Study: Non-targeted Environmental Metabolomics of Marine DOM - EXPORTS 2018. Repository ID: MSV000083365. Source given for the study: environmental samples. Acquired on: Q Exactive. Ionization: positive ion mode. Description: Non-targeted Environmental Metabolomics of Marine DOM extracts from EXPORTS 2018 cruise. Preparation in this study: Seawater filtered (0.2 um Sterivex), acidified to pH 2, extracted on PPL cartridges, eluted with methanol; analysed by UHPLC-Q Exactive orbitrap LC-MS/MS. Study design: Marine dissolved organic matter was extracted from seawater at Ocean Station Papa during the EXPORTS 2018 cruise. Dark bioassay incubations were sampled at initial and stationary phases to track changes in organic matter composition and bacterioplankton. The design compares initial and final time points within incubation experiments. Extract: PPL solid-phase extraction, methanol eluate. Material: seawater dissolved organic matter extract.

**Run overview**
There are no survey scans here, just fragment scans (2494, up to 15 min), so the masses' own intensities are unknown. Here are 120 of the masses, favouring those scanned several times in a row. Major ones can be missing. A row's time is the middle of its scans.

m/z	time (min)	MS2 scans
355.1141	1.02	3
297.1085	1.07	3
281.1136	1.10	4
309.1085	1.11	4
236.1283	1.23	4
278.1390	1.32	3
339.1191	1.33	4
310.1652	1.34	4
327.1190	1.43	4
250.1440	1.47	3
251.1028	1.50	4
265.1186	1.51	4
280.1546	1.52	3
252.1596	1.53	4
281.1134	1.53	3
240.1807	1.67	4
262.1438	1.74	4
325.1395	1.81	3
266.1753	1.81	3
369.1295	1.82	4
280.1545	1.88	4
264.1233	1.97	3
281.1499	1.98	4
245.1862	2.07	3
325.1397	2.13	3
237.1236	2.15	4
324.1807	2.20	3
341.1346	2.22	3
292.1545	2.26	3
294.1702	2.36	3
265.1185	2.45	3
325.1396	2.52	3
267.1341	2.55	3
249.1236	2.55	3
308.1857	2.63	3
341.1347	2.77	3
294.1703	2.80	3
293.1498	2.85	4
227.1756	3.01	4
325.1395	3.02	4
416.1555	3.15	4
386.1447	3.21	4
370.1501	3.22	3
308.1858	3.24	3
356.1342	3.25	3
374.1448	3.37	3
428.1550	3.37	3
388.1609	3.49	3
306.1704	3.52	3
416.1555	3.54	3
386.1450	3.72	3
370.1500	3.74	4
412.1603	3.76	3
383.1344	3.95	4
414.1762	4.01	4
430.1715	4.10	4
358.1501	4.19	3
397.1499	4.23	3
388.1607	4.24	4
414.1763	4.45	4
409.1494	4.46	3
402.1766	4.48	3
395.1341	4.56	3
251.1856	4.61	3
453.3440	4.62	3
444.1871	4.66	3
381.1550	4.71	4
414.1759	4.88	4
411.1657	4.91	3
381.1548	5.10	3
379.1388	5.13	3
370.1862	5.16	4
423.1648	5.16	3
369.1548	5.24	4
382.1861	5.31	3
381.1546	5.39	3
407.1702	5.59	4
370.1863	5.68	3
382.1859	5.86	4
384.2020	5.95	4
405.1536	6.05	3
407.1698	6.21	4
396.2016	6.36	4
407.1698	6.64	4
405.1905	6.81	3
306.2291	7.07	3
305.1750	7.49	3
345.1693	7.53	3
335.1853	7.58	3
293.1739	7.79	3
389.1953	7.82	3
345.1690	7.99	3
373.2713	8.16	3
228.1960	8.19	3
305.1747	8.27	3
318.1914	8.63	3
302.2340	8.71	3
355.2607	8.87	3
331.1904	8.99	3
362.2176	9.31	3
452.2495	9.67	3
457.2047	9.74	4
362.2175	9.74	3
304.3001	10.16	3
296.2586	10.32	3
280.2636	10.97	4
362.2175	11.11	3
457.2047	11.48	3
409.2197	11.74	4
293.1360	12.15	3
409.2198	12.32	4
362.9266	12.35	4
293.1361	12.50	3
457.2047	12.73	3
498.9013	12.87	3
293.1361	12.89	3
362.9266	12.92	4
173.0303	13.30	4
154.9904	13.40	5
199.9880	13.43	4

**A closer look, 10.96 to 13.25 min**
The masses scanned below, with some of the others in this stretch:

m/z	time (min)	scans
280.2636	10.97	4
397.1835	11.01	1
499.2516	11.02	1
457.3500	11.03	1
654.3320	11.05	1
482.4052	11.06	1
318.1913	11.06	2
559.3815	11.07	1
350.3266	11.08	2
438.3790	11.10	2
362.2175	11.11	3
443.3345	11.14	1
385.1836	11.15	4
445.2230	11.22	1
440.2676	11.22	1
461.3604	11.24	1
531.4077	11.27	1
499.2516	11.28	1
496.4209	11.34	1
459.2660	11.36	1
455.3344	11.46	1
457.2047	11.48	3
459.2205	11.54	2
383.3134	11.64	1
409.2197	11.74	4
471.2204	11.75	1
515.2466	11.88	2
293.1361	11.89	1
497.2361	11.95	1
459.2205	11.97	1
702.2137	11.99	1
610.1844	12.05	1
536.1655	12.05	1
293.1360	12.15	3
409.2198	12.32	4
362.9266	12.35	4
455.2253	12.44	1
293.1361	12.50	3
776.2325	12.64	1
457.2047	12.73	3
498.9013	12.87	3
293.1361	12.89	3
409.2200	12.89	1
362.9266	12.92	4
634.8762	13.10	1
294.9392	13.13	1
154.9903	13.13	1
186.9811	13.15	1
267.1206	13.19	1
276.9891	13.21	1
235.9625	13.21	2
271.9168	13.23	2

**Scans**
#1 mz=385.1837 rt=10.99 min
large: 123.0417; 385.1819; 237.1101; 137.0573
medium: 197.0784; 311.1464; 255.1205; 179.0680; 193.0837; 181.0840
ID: Best ion formula, uncertain: C17H30NaO8+.
Fragment ions:
- 123.0417 C5H8NaO2+
- 137.0573 C6H10NaO2+
- 179.0680 C8H12NaO3+
- 181.0840 C8H14NaO3+
- 193.0837 C9H14NaO3+
- 197.0784 C8H14NaO4+
- 237.1101 C11H18NaO4+
- 255.1205 C11H20NaO5+
- 311.1464 C14H24NaO6+ (loss of C3H6O2)
- 385.1819 C17H30NaO8+ precursor

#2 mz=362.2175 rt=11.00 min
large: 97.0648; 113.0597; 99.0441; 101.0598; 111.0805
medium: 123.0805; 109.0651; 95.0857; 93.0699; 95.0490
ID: C17H32NO7+; most likely C17H28O7 as [M+NH4]+. No structure assigned.
Fragment ions:
- 93.0699 C7H9+
- 95.0490 C6H7O+
- 95.0857 C7H11+
- 97.0648 C6H9O+
- 99.0441 C5H7O2+
- 101.0598 C5H9O2+
- 109.0651 C7H9O+
- 111.0805 C7H11O+
- 113.0597 C6H9O2+

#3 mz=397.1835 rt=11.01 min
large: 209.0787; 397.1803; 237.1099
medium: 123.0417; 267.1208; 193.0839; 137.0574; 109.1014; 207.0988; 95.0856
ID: Small ions: 109.1014 C8H13+, 95.0856 C7H11+. Ranked ion formulas (unconfirmed): C18H30NaO8+, score 0.31. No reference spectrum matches.

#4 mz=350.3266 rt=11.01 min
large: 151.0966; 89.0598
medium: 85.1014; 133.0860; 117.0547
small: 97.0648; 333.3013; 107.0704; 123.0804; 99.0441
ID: [M+NH4]+ of C19H40O4; a weak lead is 2-[2-(2-tridecoxyethoxy)ethoxy]ethanol, CCCCCCCCCCCCCOCCOCCOCCO or something close to it.
Fragment ions:
- 85.1014 C6H13+
- 97.0648 C6H9O+
- 99.0441 C5H7O2+
- 107.0704 C4H11O3+
- 117.0547 C5H9O3+
- 151.0966 C6H15O4+
- 333.3013 C19H41O4+ (loss of NH3)

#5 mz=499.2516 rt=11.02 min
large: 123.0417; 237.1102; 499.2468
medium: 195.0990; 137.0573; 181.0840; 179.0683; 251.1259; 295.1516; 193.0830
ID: Formula: undetermined. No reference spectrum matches.

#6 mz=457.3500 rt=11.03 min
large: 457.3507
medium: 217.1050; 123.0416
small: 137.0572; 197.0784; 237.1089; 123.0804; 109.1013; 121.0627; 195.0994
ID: Best ion formula, uncertain: C24H50NaO6+. This ion alone may not settle the call.
Fragment ions:
- 109.1013 C8H13+
- 217.1050 C8H18NaO5+
- 457.3507 C24H50NaO6+ precursor

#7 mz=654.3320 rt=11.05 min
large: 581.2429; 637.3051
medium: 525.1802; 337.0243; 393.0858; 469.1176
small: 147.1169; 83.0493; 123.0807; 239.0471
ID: [M+NH4]+ of C33H50O8P2; best candidate, uncertain: CC(C)(C)c1ccc(OP2(=O)OCC3(CO2)COP(=O)(Oc2ccc(C(C)(C)C)cc2C(C)(C)C)OC3)c(C(C)(C)C)c1. Class: Organic phosphoric acids and derivatives.
Possible structures for C33H50O8P2 [M+NH4]+ (probability):
- CC(C)(C)c1ccc(OP2(=O)OCC3(CO2)COP(=O)(Oc2ccc(C(C)(C)C)cc2C(C)(C)C)OC3)c(C(C)(C)C)c1 (0.66)
- none of these (0.34)
Fragment ions:
- 83.0493 C5H7O+
- 147.1169 C11H15+
- 239.0471 C11H12O4P+
- 337.0243 C11H15O8P2+
- 393.0858 C15H23O8P2+
- 469.1176 C21H27O8P2+
- 525.1802 C25H35O8P2+
- 581.2429 C29H43O8P2+ (loss of C4H11N)
- 637.3051 C33H51O8P2+ (loss of NH3)

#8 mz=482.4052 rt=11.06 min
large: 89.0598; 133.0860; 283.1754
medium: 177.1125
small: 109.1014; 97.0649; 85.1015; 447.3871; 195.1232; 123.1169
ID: C25H56NO7+; most likely C25H52O7 as [M+NH4]+. No structure assigned. Class: Organooxygen compounds.
Possible structures for C25H52O7 [M+NH4]+ (probability):
- CCCCCCCCCCCCCOCCOCCOCCOCCOCCOCCO (0.28)
- CCCCCCCCCCCC(C)OCCOCCOCCOCCOCCOCCO (in silico) (0.06)
- none of these (0.66)
Fragment ions:
- 85.1015 C6H13+
- 97.0649 C6H9O+
- 109.1014 C8H13+
- 123.1169 C9H15+
- 195.1232 C8H19O5+
- 283.1754 C12H27O7+

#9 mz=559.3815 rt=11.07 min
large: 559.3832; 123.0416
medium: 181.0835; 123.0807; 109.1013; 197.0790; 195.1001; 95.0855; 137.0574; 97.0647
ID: C28H56NaO9+; most likely C28H56O9 as [M+Na]+. No structure assigned. This ion alone may not settle the call.
Fragment ions:
- 95.0855 C7H11+
- 97.0647 C6H9O+
- 109.1013 C8H13+
- 123.0416 C5H8NaO2+
- 137.0574 C6H10NaO2+
- 181.0835 C8H14NaO3+
- 195.1001 C9H16NaO3+
- 197.0790 C8H14NaO4+
- 559.3832 C28H56NaO9+ precursor

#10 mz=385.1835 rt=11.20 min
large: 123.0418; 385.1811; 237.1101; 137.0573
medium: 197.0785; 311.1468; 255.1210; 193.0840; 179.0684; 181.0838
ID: Ranked ion formulas (unconfirmed): C17H30NaO8+, score 0.22. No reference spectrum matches.

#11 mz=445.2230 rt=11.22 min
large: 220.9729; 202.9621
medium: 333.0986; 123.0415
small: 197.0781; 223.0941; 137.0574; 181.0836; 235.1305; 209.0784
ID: C20H38NaO7S+; most likely C20H38O7S as [M+Na]+. No structure assigned. Class: Fatty Acyls.
Possible structures for C20H38O7S [M+Na]+ (probability):
- Docusate, CCCCC(CC)COC(=O)CC(C(=O)OCC(CC)CCCC)S(=O)(=O)O (0.38)
- 1,4-di(octan-3-yloxy)-1,4-dioxobutane-2-sulfonic acid, CCCCCC(CC)OC(=O)CC(C(=O)OC(CC)CCCCC)S(=O)(=O)O (0.04)
- 1,4-dioctoxy-1,4-dioxobutane-2-sulfonic acid, CCCCCCCCOC(=O)CC(C(=O)OCCCCCCCC)S(=O)(=O)O (0.03)
- CCCCC(CC)COC(=O)C(CC(=O)O)S(=O)(=O)OCC(CC)CCCC (0.03)
- none of these (0.52)
Fragment ions:
- 123.0415 C5H8NaO2+
- 137.0574 C6H10NaO2+
- 181.0836 C8H14NaO3+
- 197.0781 C8H14NaO4+
- 202.9621 C4H4NaO6S+
- 209.0784 C9H14NaO4+
- 220.9729 C4H6NaO7S+
- 223.0941 C10H16NaO4+
- 235.1305 C12H20NaO3+
- 333.0986 C12H22NaO7S+

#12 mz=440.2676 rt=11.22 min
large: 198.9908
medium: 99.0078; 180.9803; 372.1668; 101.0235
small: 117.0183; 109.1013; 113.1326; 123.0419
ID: Appears at about the same time as scan 11, and together they fit one molecule, C20H38O7S, as [M+Na]+ there and [M+NH4]+ here. [M+NH4]+ of C20H38O7S; best candidate, uncertain: Docusate, CCCCC(CC)COC(=O)CC(C(=O)OCC(CC)CCCC)S(=O)(=O)O. Class: Fatty Acyls.
Possible structures for C20H38O7S [M+NH4]+ (probability):
- Docusate, CCCCC(CC)COC(=O)CC(C(=O)OCC(CC)CCCC)S(=O)(=O)O (0.64)
- 1,4-di(octan-3-yloxy)-1,4-dioxobutane-2-sulfonic acid, CCCCCC(CC)OC(=O)CC(C(=O)OC(CC)CCCCC)S(=O)(=O)O (0.04)
- 1,4-dioctoxy-1,4-dioxobutane-2-sulfonic acid, CCCCCCCCOC(=O)CC(C(=O)OCCCCCCCC)S(=O)(=O)O (0.03)
- none of these (0.29)
Fragment ions:
- 99.0078 C4H3O3+
- 101.0235 C4H5O3+
- 109.1013 C8H13+
- 113.1326 C8H17+
- 117.0183 C4H5O4+
- 180.9803 C4H5O6S+
- 198.9908 C4H7O7S+

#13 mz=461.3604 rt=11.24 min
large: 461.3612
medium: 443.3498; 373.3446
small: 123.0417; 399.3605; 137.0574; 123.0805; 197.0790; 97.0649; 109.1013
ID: C27H50NaO4+; most likely C27H50O4 as [M+Na]+. No structure assigned.
Fragment ions:
- 97.0649 C6H9O+
- 109.1013 C8H13+
- 123.0417 C5H8NaO2+
- 137.0574 C6H10NaO2+
- 197.0790 C8H14NaO4+
- 373.3446 C24H46NaO+ (loss of C3H4O3)
- 399.3605 C26H48NaO+ (loss of CH2O3)
- 443.3498 C27H48NaO3+ (loss of H2O)
- 461.3612 C27H50NaO4+ precursor

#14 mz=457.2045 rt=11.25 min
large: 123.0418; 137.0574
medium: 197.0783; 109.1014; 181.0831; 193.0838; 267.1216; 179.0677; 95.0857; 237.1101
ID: C20H34NaO10+; most likely C20H34O10 as [M+Na]+. No structure assigned.
Fragment ions:
- 95.0857 C7H11+
- 109.1014 C8H13+
- 123.0418 C5H8NaO2+
- 137.0574 C6H10NaO2+
- 179.0677 C8H12NaO3+
- 181.0831 C8H14NaO3+
- 193.0838 C9H14NaO3+
- 197.0783 C8H14NaO4+
- 237.1101 C11H18NaO4+

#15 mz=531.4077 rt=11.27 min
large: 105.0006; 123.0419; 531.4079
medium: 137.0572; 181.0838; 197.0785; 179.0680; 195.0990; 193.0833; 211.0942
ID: C30H59O5S+; most likely C30H58O5S as [M+H]+. No structure assigned.

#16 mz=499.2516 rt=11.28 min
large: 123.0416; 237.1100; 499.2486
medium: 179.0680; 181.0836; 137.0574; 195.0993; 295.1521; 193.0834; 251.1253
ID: Ranked ion formulas (unconfirmed): C23H40NaO10+, score 0.25. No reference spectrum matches.

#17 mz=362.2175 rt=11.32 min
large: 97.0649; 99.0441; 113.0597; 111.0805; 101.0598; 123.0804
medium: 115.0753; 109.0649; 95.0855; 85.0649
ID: C17H32NO7+; most likely C17H28O7 as [M+NH4]+. No structure assigned.
Fragment ions:
- 85.0649 C5H9O+
- 95.0855 C7H11+
- 97.0649 C6H9O+
- 99.0441 C5H7O2+
- 101.0598 C5H9O2+
- 109.0649 C7H9O+
- 111.0805 C7H11O+
- 113.0597 C6H9O2+
- 115.0753 C6H11O2+

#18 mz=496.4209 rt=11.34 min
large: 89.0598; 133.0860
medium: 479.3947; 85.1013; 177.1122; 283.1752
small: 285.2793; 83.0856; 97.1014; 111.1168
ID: [M+NH4]+ of C26H54O7; a weak lead is 3,6,9,12,15,18-Hexaoxadotriacontan-1-ol, CCCCCCCCCCCCCCOCCOCCOCCOCCOCCOCCO or something close to it. Class: Organooxygen compounds.
Fragment ions:
- 85.1013 C6H13+
- 283.1752 C12H27O7+
- 479.3947 C26H55O7+ (loss of NH3)

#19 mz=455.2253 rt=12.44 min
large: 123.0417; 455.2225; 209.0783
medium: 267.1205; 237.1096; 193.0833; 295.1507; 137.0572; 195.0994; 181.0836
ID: Ranked ion formulas (unconfirmed): C21H36NaO9+, score 0.24. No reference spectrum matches.

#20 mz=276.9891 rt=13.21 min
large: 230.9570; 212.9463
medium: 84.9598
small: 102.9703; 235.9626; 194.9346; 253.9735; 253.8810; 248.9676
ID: Likely inorganic or metal-containing ion.

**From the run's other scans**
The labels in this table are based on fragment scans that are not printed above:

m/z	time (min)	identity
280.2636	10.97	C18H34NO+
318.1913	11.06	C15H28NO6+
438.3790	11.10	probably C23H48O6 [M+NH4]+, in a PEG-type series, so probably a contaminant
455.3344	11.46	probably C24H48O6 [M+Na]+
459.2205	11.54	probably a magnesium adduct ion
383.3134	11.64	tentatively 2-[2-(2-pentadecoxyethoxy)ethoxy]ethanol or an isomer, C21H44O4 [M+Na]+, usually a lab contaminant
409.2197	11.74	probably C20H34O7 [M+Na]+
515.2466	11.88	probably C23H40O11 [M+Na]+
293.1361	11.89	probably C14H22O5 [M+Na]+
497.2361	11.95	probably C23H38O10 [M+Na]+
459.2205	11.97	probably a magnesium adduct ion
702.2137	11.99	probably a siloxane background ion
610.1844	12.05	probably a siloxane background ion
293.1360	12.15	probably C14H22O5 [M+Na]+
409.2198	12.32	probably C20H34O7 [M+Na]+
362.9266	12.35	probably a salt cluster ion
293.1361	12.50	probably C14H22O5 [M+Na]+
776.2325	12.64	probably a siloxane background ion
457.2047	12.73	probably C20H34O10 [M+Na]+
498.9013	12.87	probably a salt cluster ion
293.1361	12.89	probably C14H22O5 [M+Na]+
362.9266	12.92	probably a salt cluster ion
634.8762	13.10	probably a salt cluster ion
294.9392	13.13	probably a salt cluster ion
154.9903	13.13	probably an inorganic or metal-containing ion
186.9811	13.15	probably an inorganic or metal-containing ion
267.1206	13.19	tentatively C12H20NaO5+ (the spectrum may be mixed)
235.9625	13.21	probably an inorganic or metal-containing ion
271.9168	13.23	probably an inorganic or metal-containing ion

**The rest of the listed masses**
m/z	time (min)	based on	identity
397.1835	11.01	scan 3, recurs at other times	unassigned (perhaps background, or a peak's tail)
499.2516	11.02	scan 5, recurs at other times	unassigned (perhaps background, or a peak's tail)
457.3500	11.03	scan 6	tentatively C24H50NaO6+
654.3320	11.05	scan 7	tentatively CC(C)(C)c1ccc(OP2(=O)OCC3(CO2)COP(=O)(Oc2ccc(C(C)(C)C)cc2C(C)(C)C)OC3)c(C(C)(C)C)c1, C33H50O8P2 [M+NH4]+, usually a lab contaminant
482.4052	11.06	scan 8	probably C25H52O7 [M+NH4]+, in a PEG-type series, so probably a contaminant
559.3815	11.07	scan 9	probably C28H56O9 [M+Na]+
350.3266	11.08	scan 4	tentatively 2-[2-(2-tridecoxyethoxy)ethoxy]ethanol or an isomer, C19H40O4 [M+NH4]+, usually a lab contaminant
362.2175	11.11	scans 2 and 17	probably C17H28O7 [M+NH4]+
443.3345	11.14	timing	probably [M+Na]+ of the molecule that gives 438.3790 (C23H48O6), in a PEG-type series, so probably a contaminant
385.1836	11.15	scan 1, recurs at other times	tentatively C17H30NaO8+ (perhaps background, or a peak's tail)
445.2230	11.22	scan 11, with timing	probably [M+Na]+ of the molecule that gives 440.2676 (tentatively Docusate), usually a lab contaminant
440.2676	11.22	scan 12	tentatively Docusate, C20H38O7S [M+NH4]+, usually a lab contaminant
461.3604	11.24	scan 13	probably C27H50O4 [M+Na]+
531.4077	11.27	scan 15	probably C30H58O5S [M+H]+
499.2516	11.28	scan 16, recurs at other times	unassigned (perhaps background, or a peak's tail)
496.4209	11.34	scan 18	tentatively 3,6,9,12,15,18-Hexaoxadotriacontan-1-ol or an isomer, C26H54O7 [M+NH4]+, usually a lab contaminant
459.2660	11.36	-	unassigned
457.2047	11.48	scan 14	probably C20H34O10 [M+Na]+
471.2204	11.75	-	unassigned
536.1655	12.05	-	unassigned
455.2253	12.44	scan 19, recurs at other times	unassigned (perhaps background, or a peak's tail)
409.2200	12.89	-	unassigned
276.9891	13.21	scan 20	probably an inorganic or metal-containing ion

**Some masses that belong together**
- At 11.10 min, 2 masses probably come from one molecule, C23H48O6, in a PEG-type series, so probably a contaminant: 438.3790 [M+NH4]+ and 443.3345 [M+Na]+.
- At 11.22 min, 2 masses probably come from one molecule, tentatively Docusate (C20H38O7S), usually a lab contaminant: 440.2676 [M+NH4]+ and 445.2230 [M+Na]+.